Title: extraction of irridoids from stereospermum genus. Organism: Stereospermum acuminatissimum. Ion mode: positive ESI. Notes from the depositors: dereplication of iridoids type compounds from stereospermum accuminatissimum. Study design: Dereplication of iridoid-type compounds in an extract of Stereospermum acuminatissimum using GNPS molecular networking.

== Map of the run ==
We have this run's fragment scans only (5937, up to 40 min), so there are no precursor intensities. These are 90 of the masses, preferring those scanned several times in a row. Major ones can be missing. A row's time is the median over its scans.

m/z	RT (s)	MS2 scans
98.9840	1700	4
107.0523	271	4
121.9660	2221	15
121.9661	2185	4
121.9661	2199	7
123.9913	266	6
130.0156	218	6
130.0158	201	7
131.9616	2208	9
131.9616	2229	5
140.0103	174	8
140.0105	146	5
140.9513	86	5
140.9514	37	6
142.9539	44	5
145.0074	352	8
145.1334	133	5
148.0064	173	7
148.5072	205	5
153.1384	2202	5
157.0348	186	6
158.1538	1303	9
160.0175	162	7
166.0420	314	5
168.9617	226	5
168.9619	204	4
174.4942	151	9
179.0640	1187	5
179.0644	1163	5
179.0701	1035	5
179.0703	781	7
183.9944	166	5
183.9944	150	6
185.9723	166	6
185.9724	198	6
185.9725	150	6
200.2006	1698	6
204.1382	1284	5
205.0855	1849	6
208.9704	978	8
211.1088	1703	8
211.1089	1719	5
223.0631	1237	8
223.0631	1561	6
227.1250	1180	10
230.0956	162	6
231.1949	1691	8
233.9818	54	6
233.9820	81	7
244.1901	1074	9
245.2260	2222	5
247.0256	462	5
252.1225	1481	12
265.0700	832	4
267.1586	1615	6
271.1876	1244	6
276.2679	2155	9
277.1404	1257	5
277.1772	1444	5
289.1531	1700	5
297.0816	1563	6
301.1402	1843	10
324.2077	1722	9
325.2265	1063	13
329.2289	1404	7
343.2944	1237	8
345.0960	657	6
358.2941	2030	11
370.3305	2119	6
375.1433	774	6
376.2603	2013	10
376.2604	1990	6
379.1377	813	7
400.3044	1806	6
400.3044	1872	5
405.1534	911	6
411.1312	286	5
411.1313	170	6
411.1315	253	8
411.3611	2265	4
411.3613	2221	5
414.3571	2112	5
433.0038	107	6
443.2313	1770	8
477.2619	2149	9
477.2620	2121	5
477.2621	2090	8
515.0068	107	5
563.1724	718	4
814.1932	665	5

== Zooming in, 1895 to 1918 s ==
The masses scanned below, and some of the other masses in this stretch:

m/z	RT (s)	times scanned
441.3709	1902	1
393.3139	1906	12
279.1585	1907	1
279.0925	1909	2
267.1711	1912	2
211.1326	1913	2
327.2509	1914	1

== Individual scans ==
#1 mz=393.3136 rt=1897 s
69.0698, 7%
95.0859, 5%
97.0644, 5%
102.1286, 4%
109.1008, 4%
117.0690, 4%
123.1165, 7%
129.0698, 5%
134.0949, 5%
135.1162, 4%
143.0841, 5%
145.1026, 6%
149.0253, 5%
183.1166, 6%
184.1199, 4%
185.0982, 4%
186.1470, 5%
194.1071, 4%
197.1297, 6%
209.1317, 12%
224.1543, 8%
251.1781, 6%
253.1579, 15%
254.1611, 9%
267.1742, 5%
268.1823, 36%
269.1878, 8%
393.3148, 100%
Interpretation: Fragment formulas: 253.1579 C18H21O+, 209.1317 C16H17+, 69.0698 C5H9+. Ion formula probably C28H41O+. Estimated probability 0.85. Class: Steroids and steroid derivatives.
Candidates, with the chance of each: 0.23 1alpha,25-dihydroxyvitamin D2, C=C1C(=CC=C2CCCC3(C)C2CCC3C(C)C=CC(C)C(C)(C)O)CC(O)CC1O as [M+H-2H2O]+; 0.05 C=C1C(=CC=C2CCCC3(C)C2CCC3C(C)C=CC=CC=O)CC(C)CC1C as [M+H]+; 0.04 1alpha,24S-Dihydroxyvitamin D2, C=C1C(=CC=C2CCCC3(C)C2CCC3C(C)C=CC(C)(O)C(C)C)CC(O)CC1O as [M+H-2H2O]+; 0.03 C=C1C(=CC=C2CCCC3(C)C2CCC3C(C)C=CCC(C)(O)CC)CC(O)CC1O as [M+H-2H2O]+; 0.65 none of these

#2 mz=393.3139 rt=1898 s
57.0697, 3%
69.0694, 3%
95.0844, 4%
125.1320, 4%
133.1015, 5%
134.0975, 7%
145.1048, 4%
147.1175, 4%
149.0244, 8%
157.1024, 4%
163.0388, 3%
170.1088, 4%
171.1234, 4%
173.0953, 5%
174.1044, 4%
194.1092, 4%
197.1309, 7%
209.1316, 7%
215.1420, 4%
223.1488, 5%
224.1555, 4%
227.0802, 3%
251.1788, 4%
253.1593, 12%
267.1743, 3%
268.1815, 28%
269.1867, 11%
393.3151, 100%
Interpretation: Ion formula probably C28H41O+. Estimated probability 0.85.

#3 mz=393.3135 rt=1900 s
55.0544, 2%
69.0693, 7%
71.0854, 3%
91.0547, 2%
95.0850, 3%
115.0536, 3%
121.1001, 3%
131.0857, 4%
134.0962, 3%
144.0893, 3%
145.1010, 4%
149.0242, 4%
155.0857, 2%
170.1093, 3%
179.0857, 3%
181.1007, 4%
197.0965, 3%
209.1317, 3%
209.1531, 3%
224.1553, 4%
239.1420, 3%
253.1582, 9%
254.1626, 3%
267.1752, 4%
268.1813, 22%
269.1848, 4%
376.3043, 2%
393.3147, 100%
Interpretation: Ion formula probably C28H41O+. A better scan would help confirm this. Estimated probability 0.83.
Candidates, with the chance of each: 0.22 1alpha,25-dihydroxyvitamin D2, C=C1C(=CC=C2CCCC3(C)C2CCC3C(C)C=CC(C)C(C)(C)O)CC(O)CC1O as [M+H-2H2O]+; 0.06 C=C1C(=CC=C2CCCC3(C)C2CCC3C(C)C=CC=CC=O)CC(C)CC1C as [M+H]+; 0.04 CC#CC#CCCC(C)C1CCC2C3CC=C4CC(O)CCC4(C)C3CCC12C as [M+H]+; 0.68 none of these

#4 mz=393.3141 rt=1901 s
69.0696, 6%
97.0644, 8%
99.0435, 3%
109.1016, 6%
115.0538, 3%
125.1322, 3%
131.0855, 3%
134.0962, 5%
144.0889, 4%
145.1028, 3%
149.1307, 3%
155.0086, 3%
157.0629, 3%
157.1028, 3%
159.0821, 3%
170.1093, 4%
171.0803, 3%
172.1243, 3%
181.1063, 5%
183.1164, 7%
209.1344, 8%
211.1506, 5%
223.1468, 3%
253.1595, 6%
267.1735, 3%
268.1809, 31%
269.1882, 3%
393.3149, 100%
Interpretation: Ion formula probably C28H41O+. A better scan would help confirm this.

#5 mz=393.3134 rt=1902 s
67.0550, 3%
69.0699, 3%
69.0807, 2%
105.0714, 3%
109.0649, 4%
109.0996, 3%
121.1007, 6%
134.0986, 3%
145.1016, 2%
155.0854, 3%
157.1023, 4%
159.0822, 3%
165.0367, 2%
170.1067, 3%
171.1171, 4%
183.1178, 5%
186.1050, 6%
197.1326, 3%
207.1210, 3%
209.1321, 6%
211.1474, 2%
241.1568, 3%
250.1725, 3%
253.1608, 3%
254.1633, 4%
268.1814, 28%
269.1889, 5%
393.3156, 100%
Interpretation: Ion formula probably C28H41O+. A better scan would help confirm this. Estimated probability 0.83.
Candidates, with the chance of each: 0.22 1alpha,25-dihydroxyvitamin D2, C=C1C(=CC=C2CCCC3(C)C2CCC3C(C)C=CC(C)C(C)(C)O)CC(O)CC1O as [M+H-2H2O]+; 0.06 C=C1C(=CC=C2CCCC3(C)C2CCC3C(C)C=CC=CC=O)CC(C)CC1C as [M+H]+; 0.04 CC#CC#CCCC(C)C1CCC2C3CC=C4CC(O)CCC4(C)C3CCC12C as [M+H]+; 0.68 none of these

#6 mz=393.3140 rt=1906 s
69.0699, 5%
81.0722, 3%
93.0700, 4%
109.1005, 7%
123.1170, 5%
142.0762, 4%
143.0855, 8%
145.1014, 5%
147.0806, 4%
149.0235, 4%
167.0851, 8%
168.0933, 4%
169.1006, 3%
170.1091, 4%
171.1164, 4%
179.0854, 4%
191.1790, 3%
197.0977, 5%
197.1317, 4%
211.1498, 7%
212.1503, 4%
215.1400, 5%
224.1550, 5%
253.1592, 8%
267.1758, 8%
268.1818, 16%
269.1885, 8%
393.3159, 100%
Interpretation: Ion formula probably C28H41O+. A better scan would help confirm this. Estimated probability 0.89.
Candidates for C28H40O [M+H]+, with the chance of each: 0.33 Ergosta-4,6,8(14),22-tetraen-3-one, CC(C)C(C)C=CC(C)C1CCC2=C3C=CC4=CC(=O)CCC4(C)C3CCC21C; 0.67 none of these

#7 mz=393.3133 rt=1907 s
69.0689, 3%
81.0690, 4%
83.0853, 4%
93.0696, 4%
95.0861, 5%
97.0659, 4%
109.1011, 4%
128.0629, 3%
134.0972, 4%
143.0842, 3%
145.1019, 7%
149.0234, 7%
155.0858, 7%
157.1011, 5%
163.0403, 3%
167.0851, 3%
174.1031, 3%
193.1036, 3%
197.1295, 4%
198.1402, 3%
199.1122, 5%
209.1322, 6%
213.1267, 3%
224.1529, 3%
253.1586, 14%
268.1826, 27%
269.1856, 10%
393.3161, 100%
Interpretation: Ion formula probably C28H41O+. A better scan would help confirm this. Estimated probability 0.89.
Candidates for C28H40O [M+H]+, with the chance of each: 0.33 Ergosta-4,6,8(14),22-tetraen-3-one, CC(C)C(C)C=CC(C)C1CCC2=C3C=CC4=CC(=O)CCC4(C)C3CCC21C; 0.67 none of these

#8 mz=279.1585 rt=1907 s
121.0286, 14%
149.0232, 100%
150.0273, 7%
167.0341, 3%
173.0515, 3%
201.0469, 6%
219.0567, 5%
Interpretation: C16H23O4+; most likely C16H22O4 as [M+H]+. No structure assigned. Estimated probability 1.00. Class: Benzene and substituted derivatives.
Candidates for C16H22O4 [M+H]+, with the chance of each: 0.08 Octyl hydrogen phthalate, CCCCCCCCOC(=O)c1ccccc1C(=O)O; 0.06 Dibutyl phthalate, CCCCOC(=O)c1ccccc1C(=O)OCCCC; 0.06 Diisobutyl phthalate, CC(C)COC(=O)c1ccccc1C(=O)OCC(C)C; 0.80 none of these

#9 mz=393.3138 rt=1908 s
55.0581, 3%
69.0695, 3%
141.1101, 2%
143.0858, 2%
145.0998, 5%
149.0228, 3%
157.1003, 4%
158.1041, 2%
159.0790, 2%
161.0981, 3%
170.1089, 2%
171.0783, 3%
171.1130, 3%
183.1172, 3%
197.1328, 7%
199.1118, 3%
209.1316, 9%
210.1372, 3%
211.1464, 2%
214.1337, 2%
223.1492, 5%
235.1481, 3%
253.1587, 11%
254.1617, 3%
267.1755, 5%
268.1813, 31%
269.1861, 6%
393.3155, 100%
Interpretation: C28H41O+; most likely C28H40O as [M+H]+. No structure assigned. Estimated probability 0.71.
Candidates for C28H40O [M+H]+, with the chance of each: 0.23 Ergosta-4,6,8(14),22-tetraen-3-one, CC(C)C(C)C=CC(C)C1CCC2=C3C=CC4=CC(=O)CCC4(C)C3CCC21C; 0.77 none of these

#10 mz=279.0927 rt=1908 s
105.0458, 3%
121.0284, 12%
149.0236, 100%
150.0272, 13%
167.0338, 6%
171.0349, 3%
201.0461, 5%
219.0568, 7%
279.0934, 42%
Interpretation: Composition C18H16OP+; not identified further. Much of the strong signal is not assigned to this ion.

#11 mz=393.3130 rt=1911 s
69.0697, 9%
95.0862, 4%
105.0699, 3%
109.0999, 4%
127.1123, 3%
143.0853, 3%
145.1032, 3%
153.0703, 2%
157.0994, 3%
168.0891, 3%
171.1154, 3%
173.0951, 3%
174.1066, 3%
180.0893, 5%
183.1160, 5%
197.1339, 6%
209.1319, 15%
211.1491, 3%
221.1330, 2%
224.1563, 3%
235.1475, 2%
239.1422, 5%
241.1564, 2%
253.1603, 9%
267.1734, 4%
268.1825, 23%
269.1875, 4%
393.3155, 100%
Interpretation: Ion formula probably C28H41O+. A better scan would help confirm this. Estimated probability 0.88.
Candidates for C28H40O [M+H]+, with the chance of each: 0.33 Ergosta-4,6,8(14),22-tetraen-3-one, CC(C)C(C)C=CC(C)C1CCC2=C3C=CC4=CC(=O)CCC4(C)C3CCC21C; 0.67 none of these

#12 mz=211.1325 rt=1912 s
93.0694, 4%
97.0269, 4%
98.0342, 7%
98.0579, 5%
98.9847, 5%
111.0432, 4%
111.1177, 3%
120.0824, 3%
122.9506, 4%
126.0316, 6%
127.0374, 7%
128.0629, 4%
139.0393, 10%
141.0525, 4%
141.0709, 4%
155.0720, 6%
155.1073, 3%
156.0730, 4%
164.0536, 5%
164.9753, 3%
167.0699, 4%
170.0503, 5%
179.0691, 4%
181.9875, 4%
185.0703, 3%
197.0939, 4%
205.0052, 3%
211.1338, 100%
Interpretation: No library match. No formula scored well. By mass alone: 155.1073 C9H15O2+, 139.0393 C7H7O3+, 93.0694 C7H9+.

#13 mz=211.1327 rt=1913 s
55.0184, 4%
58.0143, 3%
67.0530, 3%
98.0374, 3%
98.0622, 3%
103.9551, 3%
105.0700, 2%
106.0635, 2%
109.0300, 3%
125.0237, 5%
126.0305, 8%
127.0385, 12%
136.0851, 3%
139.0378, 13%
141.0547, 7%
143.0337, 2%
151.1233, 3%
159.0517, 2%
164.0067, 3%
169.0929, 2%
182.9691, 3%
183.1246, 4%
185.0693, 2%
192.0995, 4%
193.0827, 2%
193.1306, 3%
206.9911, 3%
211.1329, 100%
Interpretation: Ion formula probably C12H19O3+. A better scan would help confirm this.

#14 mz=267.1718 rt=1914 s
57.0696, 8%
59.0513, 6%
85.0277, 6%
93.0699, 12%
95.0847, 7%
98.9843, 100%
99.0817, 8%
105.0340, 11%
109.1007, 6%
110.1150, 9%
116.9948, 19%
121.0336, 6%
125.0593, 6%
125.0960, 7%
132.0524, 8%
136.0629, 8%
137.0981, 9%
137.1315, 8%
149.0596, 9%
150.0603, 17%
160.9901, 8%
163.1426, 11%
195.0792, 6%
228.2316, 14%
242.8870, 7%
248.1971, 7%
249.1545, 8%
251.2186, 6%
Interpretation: Ion formula probably C12H28O4P+. Estimated probability 0.71. Class: Organic phosphoric acids and derivatives.
Candidates for C12H27O4P [M+H]+, with the chance of each: 0.24 Tributyl phosphate, CCCCOP(=O)(OCCCC)OCCCC; 0.04 Triisobutyl phosphate, CC(C)COP(=O)(OCC(C)C)OCC(C)C; 0.72 none of these

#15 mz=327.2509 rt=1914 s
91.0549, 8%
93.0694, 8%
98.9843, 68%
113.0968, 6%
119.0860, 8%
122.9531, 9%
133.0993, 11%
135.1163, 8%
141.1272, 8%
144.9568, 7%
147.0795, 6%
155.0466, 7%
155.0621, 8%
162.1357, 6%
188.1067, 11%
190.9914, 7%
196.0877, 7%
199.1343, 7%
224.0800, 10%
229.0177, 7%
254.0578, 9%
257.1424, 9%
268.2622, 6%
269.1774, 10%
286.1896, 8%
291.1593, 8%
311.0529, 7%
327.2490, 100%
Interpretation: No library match. No formula scored well. By mass alone: 141.1272 C9H17O+, 135.1163 C10H15+, 119.0860 C9H11+, 93.0694 C7H9+.

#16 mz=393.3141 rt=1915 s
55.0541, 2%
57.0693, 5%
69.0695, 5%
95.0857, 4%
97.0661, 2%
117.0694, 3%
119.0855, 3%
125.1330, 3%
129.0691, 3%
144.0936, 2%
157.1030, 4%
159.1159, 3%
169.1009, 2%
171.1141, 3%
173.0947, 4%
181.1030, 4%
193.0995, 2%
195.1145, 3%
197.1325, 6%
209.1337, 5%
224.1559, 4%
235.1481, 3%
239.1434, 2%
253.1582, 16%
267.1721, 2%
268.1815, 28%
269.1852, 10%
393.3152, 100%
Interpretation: Ion formula probably C28H41O+. A better scan would help confirm this. Estimated probability 0.89.
Candidates for C28H40O [M+H]+, with the chance of each: 0.33 Ergosta-4,6,8(14),22-tetraen-3-one, CC(C)C(C)C=CC(C)C1CCC2=C3C=CC4=CC(=O)CCC4(C)C3CCC21C; 0.67 none of these

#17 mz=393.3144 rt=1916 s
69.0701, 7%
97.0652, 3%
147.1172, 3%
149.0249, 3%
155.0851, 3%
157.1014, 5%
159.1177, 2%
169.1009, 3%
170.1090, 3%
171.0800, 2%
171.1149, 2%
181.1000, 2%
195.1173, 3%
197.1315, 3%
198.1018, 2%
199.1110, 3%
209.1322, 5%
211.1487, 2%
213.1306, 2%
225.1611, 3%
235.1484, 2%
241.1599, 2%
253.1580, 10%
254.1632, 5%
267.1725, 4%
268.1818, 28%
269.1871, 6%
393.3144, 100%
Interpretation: Ion formula probably C28H41O+. A better scan would help confirm this. Estimated probability 0.88.
Candidates for C28H40O [M+H]+, with the chance of each: 0.33 Ergosta-4,6,8(14),22-tetraen-3-one, CC(C)C(C)C=CC(C)C1CCC2=C3C=CC4=CC(=O)CCC4(C)C3CCC21C; 0.67 none of these

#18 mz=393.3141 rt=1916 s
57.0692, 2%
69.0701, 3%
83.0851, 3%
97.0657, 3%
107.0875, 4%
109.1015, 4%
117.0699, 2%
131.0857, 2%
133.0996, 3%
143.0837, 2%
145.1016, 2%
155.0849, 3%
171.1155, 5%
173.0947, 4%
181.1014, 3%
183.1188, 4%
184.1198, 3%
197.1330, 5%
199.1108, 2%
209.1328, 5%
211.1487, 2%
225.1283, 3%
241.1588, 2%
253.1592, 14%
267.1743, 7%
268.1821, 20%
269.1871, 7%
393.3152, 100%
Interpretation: Fragments: 267.1743 C19H23O+, 253.1592 C18H21O+, 225.1283 C16H17O+, 209.1328 C16H17+, 197.1330 C15H17+, 109.1015 C8H13+. C28H41O+; most likely C28H40O as [M+H]+. No structure assigned. Estimated probability 0.73.
Candidates for C28H40O [M+H]+, with the chance of each: 0.48 Ergosta-4,6,8(14),22-tetraen-3-one, CC(C)C(C)C=CC(C)C1CCC2=C3C=CC4=CC(=O)CCC4(C)C3CCC21C; 0.52 none of these

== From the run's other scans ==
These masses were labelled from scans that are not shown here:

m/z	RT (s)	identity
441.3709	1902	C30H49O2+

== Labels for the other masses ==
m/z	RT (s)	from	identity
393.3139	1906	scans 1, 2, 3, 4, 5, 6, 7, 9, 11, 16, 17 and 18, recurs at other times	probably C28H40O [M+H]+ (perhaps background, or a peak's tail)
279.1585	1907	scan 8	probably C16H22O4 [M+H]+
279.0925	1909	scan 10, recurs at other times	probably C18H16OP+ (the spectrum may be mixed) (perhaps background, or a peak's tail)
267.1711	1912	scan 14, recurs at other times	tentatively C12H28O4P+ (perhaps background, or a peak's tail)
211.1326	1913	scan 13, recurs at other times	tentatively C12H19O3+ (perhaps background, or a peak's tail)
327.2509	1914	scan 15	unlabelled